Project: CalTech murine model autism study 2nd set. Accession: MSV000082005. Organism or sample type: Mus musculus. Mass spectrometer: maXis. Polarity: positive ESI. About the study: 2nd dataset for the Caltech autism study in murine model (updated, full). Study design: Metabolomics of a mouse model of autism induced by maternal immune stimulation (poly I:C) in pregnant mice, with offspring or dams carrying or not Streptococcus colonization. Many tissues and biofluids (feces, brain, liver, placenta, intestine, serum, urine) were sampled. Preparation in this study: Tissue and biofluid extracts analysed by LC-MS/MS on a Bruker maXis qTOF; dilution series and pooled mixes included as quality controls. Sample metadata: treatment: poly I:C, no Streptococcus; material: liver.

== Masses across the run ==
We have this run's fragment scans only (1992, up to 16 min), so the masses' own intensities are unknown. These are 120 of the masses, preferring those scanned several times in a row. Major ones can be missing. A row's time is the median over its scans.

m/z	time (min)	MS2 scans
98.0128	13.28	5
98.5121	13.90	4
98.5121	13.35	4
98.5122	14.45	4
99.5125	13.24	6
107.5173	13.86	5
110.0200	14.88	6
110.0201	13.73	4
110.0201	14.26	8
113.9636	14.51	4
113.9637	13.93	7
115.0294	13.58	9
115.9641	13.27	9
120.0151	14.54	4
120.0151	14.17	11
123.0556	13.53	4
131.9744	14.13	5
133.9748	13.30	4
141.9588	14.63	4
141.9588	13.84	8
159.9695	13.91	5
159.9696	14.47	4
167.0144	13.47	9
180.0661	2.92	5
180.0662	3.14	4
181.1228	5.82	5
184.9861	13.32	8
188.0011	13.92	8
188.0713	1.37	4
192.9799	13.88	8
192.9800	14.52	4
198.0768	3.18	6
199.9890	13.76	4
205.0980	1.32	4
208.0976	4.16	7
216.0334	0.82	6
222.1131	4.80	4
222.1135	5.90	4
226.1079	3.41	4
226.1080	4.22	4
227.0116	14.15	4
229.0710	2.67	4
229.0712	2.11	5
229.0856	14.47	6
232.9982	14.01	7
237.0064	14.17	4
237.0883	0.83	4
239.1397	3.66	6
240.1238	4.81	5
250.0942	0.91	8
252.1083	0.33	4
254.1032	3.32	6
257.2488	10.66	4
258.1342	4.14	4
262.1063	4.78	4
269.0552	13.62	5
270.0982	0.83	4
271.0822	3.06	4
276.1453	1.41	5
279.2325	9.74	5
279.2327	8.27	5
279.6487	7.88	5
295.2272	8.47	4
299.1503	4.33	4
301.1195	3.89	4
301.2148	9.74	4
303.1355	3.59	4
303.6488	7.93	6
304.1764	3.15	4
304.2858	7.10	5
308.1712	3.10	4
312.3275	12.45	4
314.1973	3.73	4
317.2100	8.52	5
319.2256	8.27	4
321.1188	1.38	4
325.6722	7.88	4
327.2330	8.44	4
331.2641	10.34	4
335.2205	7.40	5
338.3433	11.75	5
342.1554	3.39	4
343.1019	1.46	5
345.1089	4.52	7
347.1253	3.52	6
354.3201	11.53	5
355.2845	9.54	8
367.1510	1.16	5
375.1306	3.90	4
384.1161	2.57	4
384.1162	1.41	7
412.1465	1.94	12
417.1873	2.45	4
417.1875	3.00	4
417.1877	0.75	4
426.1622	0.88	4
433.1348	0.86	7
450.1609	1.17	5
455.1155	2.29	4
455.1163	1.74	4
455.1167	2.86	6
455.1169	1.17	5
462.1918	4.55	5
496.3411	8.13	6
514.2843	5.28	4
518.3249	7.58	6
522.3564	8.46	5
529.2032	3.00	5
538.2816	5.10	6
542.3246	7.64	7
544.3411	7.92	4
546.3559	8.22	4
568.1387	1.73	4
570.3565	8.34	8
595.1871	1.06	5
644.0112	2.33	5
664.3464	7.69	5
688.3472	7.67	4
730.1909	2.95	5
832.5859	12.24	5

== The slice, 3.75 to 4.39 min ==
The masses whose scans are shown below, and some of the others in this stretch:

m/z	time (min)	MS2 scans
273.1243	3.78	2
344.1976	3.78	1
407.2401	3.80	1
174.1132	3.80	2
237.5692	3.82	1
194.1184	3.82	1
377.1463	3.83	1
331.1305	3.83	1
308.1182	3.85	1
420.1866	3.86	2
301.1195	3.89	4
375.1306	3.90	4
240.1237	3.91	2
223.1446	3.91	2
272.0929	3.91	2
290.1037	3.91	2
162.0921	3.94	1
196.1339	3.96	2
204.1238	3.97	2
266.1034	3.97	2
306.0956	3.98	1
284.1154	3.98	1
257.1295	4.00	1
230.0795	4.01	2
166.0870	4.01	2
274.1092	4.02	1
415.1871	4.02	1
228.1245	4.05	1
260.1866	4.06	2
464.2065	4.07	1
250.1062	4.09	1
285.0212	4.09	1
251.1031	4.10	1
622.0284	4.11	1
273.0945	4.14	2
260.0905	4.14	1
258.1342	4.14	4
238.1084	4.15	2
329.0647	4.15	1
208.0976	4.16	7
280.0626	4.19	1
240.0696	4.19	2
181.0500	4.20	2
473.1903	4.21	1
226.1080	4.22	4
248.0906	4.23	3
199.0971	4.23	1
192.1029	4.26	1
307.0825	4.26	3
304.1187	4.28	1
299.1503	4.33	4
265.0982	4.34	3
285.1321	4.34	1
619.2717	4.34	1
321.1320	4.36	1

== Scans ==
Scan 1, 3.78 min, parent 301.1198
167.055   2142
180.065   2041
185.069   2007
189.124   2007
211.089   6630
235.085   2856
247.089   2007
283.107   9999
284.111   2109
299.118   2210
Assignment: Tentative composition C16H17N2O4+.

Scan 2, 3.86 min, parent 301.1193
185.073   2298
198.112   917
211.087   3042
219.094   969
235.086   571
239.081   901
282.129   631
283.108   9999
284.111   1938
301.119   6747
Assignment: Likely formula C16H16N2O4 ([M+H]+, ion C16H17N2O4+). A better scan would help confirm this. Estimated probability 0.74.
Ranked candidates for C16H16N2O4 [M+H]+:
3,4,5-trihydroxy-1-(9H-pyrido[3,4-b]indol-1-yl)pentan-1-one, O=C(CC(O)C(O)CO)c1nccc2c1[nH]c1ccccc12 (21%)
none of these (79%)
Assigned peaks:
211.087 = C13H11N2O+ loss of C3H6O3
235.086 = C15H11N2O+
283.108 = C16H15N2O3+ loss of H2O
301.119 = precursor

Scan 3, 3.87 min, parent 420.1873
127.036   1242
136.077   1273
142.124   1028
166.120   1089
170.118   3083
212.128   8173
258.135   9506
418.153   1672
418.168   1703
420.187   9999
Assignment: Tentative composition C18H30NO10+. Estimated probability 0.59.
Assigned peaks:
142.124 = C8H16NO+
170.118 = C9H16NO2+
212.128 = C11H18NO3+
258.135 = C12H20NO5+ loss of C6H10O5
420.187 = precursor

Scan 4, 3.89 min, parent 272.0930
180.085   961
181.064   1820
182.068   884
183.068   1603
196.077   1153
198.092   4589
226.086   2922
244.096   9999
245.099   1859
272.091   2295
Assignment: Composition C15H14NO4+; not identified further. Estimated probability 0.99. Likely class: Carboxylic acids and derivatives.
Ranked candidates for C15H13NO4 [M+H]+:
O=Cc1ccc2n1C(Cc1ccc(O)cc1)C(=O)OC2 (11%)
none of these (89%)
Assigned peaks:
181.064 = C13H9O+ loss of C2H5NO3
183.068 = C12H9NO+•
196.077 = C13H10NO+ loss of C2H4O3
198.092 = C13H12NO+ loss of C2H2O3
226.086 = C14H12NO2+ loss of CH2O2
244.096 = C14H14NO3+ loss of CO
272.091 = precursor

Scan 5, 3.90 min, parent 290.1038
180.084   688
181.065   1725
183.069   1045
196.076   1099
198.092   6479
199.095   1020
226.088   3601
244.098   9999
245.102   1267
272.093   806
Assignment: Likely formula C15H15NO5 ([M+H]+, ion C15H16NO5+). Estimated probability 0.85.
Assigned peaks:
181.065 = C13H9O+ loss of C2H7NO4
183.069 = C12H9NO+•
196.076 = C13H10NO+ loss of C2H6O4
198.092 = C13H12NO+ loss of C2H4O4
226.088 = C14H12NO2+ loss of CH2O2 + H2O
244.098 = C14H14NO3+ loss of CH2O2
272.093 = C15H14NO4+ loss of H2O

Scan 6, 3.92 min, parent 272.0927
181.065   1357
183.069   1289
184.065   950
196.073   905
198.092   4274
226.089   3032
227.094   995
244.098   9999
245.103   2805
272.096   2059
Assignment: Appears at about the same time as scan 5, and together they fit one molecule, C15H15NO5, as [M+H]+ there and [M+H-H2O]+ here. The ion is then C15H14NO4+.
Assigned peaks:
181.065 = C13H9O+ loss of C2H5NO3
183.069 = C12H9NO+•
198.092 = C13H12NO+ loss of C2H2O3
244.098 = C14H14NO3+ loss of CO

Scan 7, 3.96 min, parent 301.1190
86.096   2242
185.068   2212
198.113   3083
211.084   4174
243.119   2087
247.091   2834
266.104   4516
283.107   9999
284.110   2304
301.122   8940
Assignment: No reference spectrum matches. No confident formula.

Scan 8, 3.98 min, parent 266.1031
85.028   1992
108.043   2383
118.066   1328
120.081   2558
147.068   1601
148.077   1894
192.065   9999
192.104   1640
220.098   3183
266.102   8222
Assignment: Composition C13H16NO5+; not identified further. Estimated probability 0.96.
Assigned peaks:
85.028 = C4H5O2+ loss of C9H11NO3
118.066 = C8H8N+ loss of C5H8O5
120.081 = C8H10N+ loss of C5H6O5
147.068 = C9H9NO+•
148.077 = C9H10NO+ loss of C4H6O4
192.065 = C10H10NO3+ loss of C3H6O2
220.098 = C12H14NO3+ loss of CH2O2
266.102 = precursor

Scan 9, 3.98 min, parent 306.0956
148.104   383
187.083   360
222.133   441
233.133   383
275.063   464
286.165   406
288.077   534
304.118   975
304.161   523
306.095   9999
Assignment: Tentative composition C13H17NNaO6+. Another ion of the same compound would help confirm this.

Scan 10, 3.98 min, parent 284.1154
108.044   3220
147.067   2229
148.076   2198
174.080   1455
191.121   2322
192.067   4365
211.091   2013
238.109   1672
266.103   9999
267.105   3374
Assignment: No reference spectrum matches. No confident formula. Neutral losses: CH2O2 to 238.109.

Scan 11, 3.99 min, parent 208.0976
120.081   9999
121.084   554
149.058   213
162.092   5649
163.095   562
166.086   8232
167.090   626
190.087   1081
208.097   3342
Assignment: Neutral formula C11H13NO3 ([M+H]+); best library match N-acetylphenylalanine, SMILES CC(=O)NC(Cc1ccccc1)C(=O)O.
Assigned peaks:
120.081 = C8H10N+ phenylalanine immonium
162.092 = C10H12NO+ loss of CH2O2
166.086 = C9H12NO2+ loss of C2H2O
190.087 = C11H12NO2+ loss of H2O
208.097 = precursor

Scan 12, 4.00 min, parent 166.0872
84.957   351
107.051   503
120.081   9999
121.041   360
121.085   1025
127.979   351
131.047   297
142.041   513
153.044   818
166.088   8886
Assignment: Composition C9H12NO2+; not identified further. Possibly formed in the source. Estimated probability 1.00.
Assigned peaks:
120.081 = C8H10N+ loss of CH2O2
166.088 = precursor

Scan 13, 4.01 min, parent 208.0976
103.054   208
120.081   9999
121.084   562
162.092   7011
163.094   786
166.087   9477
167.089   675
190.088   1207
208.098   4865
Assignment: Neutral formula C11H13NO3 ([M+H]+); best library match N-acetylphenylalanine, SMILES CC(=O)NC(Cc1ccccc1)C(=O)O.
Assigned peaks:
103.054 = C8H7+ loss of C3H7NO3
120.081 = C8H10N+ phenylalanine immonium
162.092 = C10H12NO+ loss of CH2O2
166.087 = C9H12NO2+ loss of C2H2O
208.098 = precursor

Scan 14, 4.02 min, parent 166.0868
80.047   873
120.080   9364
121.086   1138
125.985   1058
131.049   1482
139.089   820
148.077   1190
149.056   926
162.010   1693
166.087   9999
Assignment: Composition C9H12NO2+; not identified further. Possibly formed in the source. Estimated probability 1.00.
Assigned peaks:
120.080 = C8H10N+ loss of CH2O2
131.049 = C9H7O+ loss of H2O + NH3
166.087 = precursor

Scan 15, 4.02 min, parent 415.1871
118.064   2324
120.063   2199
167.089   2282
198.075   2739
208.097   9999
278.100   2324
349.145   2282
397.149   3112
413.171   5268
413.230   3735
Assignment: Tentative composition C22H27N2O6+. Another ion of the same compound would help confirm this.

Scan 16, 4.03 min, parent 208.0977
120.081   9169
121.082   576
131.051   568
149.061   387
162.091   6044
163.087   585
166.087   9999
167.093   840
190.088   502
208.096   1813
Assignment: Neutral formula C11H13NO3 ([M+H]+); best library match N-acetylphenylalanine, SMILES CC(=O)NC(Cc1ccccc1)C(=O)O.
Assigned peaks:
120.081 = C8H10N+ phenylalanine immonium
149.061 = C9H9O2+ loss of C2H5NO
162.091 = C10H12NO+ loss of CH2O2
166.087 = C9H12NO2+ loss of C2H2O
190.088 = C11H12NO2+ loss of H2O
208.096 = precursor

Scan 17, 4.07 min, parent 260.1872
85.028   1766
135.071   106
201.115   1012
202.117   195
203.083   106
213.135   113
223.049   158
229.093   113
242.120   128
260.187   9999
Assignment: Composition C13H26NO4+; not identified further. Estimated probability 0.97.
Assigned peaks:
85.028 = C4H5O2+ loss of C9H21NO2
260.187 = precursor

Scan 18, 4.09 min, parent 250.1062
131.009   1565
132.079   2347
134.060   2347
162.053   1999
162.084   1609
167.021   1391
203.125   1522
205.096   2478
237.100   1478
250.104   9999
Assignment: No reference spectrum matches. No confident formula.

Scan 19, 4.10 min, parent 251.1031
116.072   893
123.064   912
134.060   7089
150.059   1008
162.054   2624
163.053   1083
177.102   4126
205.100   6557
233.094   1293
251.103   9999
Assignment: Likely formula C12H14N2O4 ([M+H]+, ion C12H15N2O4+).

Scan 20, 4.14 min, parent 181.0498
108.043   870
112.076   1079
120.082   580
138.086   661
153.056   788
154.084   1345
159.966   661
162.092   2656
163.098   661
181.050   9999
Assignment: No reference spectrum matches. No confident formula. Neutral losses: CO to 153.056. By mass alone: 153.056 C8H9O3+.

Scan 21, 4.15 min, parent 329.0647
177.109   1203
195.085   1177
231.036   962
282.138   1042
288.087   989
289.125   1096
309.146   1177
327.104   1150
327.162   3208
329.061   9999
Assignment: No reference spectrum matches. No confident formula.

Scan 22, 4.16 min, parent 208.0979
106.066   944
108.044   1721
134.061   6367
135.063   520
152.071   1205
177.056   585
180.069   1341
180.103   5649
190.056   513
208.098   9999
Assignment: Composition C11H14NO3+; not identified further. Estimated probability 1.00.
Assigned peaks:
106.066 = C7H8N+ loss of C4H6O3
108.044 = C6H6NO+ loss of C5H8O2
134.061 = C8H8NO+ loss of C3H6O2
152.071 = C8H10NO2+ loss of C3H4O
180.103 = C10H14NO2+ loss of CO
208.098 = precursor

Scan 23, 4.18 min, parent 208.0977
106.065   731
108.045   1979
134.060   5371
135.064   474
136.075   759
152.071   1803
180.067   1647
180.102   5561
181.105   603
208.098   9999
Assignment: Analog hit: 3-[5-acetyl-4-(carboxymethyl)-1H-pyrrol-3-yl]propanoic acid | CC(=O)c1[nH]cc(CCC(=O)O)c1CC(=O)O | [M+H-H2O]+ | delta -13.9793 | +H2 -O. Ion formula C11H14NO3+. Treat the relationship as a lead only.
Assigned peaks:
106.065 = C7H8N+ loss of C4H6O3
134.060 = C8H8NO+ loss of C3H6O2
136.075 = C8H10NO+ loss of C3H4O2
152.071 = C8H10NO2+ loss of C3H4O
180.067 = C9H10NO3+ loss of C2H4
180.102 = C10H14NO2+ loss of CO
208.098 = precursor

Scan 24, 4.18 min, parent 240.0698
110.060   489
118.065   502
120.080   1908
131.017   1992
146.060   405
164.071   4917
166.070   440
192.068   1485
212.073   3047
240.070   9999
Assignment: Composition C11H14NO3S+; not identified further. Another ion of the same compound would help confirm this. Estimated probability 0.92.
Assigned peaks:
110.060 = C6H8NO+ loss of C5H6O2S
118.065 = C8H8N+ loss of C3H6O3S
131.017 = C5H7O2S+ loss of C6H7NO
146.060 = C9H8NO+ loss of C2H6O2S
164.071 = C9H10NO2+ loss of C2H4OS
166.070 = C9H12NS+ loss of C2H2O3
240.070 = precursor

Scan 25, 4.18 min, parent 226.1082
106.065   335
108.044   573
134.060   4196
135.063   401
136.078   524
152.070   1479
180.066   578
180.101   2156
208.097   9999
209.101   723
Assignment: Likely formula C11H15NO4 ([M+H]+, ion C11H16NO4+). Estimated probability 0.99.
Ranked candidates for C11H15NO4 [M+H]+:
CCOC(=O)C(C)n1c(C=O)ccc1CO (in silico) (15%)
none of these (85%)
Assigned peaks:
108.044 = C6H6NO+ loss of C5H10O3
134.060 = C8H8NO+ loss of C3H8O3
152.070 = C8H10NO2+ loss of C3H6O2
180.066 = C9H10NO3+ loss of C2H6O
180.101 = C10H14NO2+ loss of CH2O2
208.097 = C11H14NO3+ loss of H2O

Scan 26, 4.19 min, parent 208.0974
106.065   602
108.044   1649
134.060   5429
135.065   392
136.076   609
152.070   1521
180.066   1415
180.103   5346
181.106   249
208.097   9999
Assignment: Composition C11H14NO3+; not identified further. Estimated probability 1.00.
Assigned peaks:
106.065 = C7H8N+ loss of C4H6O3
108.044 = C6H6NO+ loss of C5H8O2
134.060 = C8H8NO+ loss of C3H6O2
136.076 = C8H10NO+ loss of C3H4O2
180.066 = C9H10NO3+ loss of C2H4
180.103 = C10H14NO2+ loss of CO
208.097 = precursor

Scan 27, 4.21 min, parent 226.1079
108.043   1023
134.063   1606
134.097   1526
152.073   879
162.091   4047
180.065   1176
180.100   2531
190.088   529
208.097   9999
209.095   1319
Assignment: Likely formula C11H15NO4 ([M+H]+, ion C11H16NO4+). Estimated probability 0.94.
Assigned peaks:
134.097 = C9H12N+ loss of C2H4O4
162.091 = C10H12NO+ loss of CH2O2 + H2O
180.065 = C9H10NO3+ loss of C2H6O
190.088 = C11H12NO2+ loss of 2 H2O
208.097 = C11H14NO3+ loss of H2O

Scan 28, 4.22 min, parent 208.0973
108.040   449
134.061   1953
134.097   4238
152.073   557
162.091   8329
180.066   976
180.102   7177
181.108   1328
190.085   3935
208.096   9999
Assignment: Likely formula C11H13NO3 ([M+H]+, ion C11H14NO3+). Estimated probability 0.90.
Assigned peaks:
134.097 = C9H12N+ loss of C2H2O3
162.091 = C10H12NO+ loss of CH2O2
180.066 = C9H10NO3+ loss of C2H4
180.102 = C10H14NO2+ loss of CO
208.096 = precursor

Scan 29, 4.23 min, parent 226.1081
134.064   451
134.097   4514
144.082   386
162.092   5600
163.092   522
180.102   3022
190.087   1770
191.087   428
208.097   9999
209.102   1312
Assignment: Likely formula C11H15NO4 ([M+H]+, ion C11H16NO4+). Estimated probability 0.97.
Assigned peaks:
134.097 = C9H12N+ loss of C2H4O4
162.092 = C10H12NO+ loss of CH2O2 + H2O
180.102 = C10H14NO2+ loss of CH2O2
190.087 = C11H12NO2+ loss of 2 H2O
208.097 = C11H14NO3+ loss of H2O

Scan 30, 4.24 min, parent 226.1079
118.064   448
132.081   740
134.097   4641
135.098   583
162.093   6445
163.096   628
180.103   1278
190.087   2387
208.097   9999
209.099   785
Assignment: Likely formula C11H15NO4 ([M+H]+, ion C11H16NO4+). Estimated probability 0.95.
Assigned peaks:
132.081 = C9H10N+ loss of C2H6O4
134.097 = C9H12N+ loss of C2H4O4
180.103 = C10H14NO2+ loss of CH2O2
190.087 = C11H12NO2+ loss of 2 H2O
208.097 = C11H14NO3+ loss of H2O

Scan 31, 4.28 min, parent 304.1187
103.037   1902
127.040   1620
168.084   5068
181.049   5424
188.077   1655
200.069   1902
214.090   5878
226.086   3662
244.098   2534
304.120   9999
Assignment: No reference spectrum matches. No confident formula. Neutral losses: C2H4O2 to 244.098. By mass alone: 127.040 C6H7O3+.

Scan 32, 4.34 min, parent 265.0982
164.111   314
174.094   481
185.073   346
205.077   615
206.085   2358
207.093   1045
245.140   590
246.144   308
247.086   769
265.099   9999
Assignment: Likely formula C16H12N2O2 ([M+H]+, ion C16H13N2O2+). Estimated probability 0.90.
Ranked candidates for C16H12N2O2 [M+H]+:
Perlolyrine, OCc1ccc(-c2nccc3c2[nH]c2ccccc23)o1 (47%)
OCc1ccc(-c2nccc3[nH]c4ccccc4c23)o1 (11%)
[2-(9H-pyrido[3,4-b]indol-1-yl)furan-3-yl]methanol, OCc1ccoc1-c1nccc2c1[nH]c1ccccc12 (6%)
none of these (36%)
Assigned peaks:
205.077 = C14H9N2+ loss of C2H4O2
206.085 = C14H10N2+•
207.093 = C14H11N2+ loss of C2H2O2
247.086 = C16H11N2O+ loss of H2O
265.099 = precursor

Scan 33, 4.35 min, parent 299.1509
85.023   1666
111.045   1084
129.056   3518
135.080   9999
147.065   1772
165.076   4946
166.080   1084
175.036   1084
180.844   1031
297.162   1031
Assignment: Tentative composition C15H23O6+. A better scan would help confirm this.

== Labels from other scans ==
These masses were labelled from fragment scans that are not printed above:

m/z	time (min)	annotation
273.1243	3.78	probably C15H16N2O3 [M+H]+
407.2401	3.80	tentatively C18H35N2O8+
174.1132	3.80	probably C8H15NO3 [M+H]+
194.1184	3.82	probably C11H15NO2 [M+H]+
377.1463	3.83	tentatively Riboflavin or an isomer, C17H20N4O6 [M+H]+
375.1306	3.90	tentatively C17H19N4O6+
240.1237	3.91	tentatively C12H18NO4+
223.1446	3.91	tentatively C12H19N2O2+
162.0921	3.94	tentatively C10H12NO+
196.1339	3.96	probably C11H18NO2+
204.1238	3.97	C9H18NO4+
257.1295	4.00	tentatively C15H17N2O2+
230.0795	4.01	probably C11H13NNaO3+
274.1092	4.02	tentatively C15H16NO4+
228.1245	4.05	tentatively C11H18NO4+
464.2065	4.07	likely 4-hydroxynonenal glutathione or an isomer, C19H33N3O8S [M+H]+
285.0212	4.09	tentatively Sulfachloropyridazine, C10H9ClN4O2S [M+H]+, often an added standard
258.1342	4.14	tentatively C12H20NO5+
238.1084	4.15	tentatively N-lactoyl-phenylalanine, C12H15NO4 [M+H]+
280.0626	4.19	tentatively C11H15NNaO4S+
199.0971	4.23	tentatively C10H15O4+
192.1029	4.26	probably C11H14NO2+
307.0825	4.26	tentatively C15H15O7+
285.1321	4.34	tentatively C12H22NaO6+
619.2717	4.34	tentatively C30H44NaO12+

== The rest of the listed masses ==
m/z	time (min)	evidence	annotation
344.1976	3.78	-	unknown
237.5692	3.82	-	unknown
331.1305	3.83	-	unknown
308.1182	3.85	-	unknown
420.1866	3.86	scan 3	tentatively C18H30NO10+
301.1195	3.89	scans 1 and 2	probably C16H16N2O4 [M+H]+
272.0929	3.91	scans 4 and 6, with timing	probably [M+H-H2O]+ of the molecule that gives 290.1037 (C15H15NO5)
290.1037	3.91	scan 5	probably C15H15NO5 [M+H]+
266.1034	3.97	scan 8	C13H16NO5+
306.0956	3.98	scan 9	tentatively C13H17NNaO6+
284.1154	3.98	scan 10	unknown
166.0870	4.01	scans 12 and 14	C9H12NO2+
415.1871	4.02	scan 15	tentatively C22H27N2O6+
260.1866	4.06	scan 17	C13H26NO4+
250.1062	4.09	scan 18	unknown
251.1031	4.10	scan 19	probably C12H14N2O4 [M+H]+
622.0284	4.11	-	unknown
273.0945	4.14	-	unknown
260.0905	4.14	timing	probably [M+Na]+ of the molecule that gives 238.1084 (tentatively N-lactoyl-phenylalanine)
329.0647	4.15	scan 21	unknown
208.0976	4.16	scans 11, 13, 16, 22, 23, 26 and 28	putatively N-acetylphenylalanine, C11H13NO3 [M+H]+
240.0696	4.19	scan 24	probably C11H14NO3S+
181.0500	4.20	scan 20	unknown
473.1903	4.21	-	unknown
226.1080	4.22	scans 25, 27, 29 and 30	probably C11H15NO4 [M+H]+
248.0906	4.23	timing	probably [M+Na]+ of the molecule that gives 226.1080 (C11H15NO4)
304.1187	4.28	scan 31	unknown
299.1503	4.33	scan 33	tentatively C15H23O6+
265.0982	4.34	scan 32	probably C16H12N2O2 [M+H]+
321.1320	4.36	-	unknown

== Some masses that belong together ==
- At 3.91 min, 2 masses probably come from one molecule, C15H15NO5: 290.1037 [M+H]+ and 272.0929 [M+H-H2O]+.
- At 4.15 min, 2 masses probably come from one molecule, tentatively N-lactoyl-phenylalanine (C12H15NO4): 238.1084 [M+H]+ and 260.0905 [M+Na]+.
- At 4.22 min, 2 masses probably come from one molecule, C11H15NO4: 226.1080 [M+H]+ and 248.0906 [M+Na]+.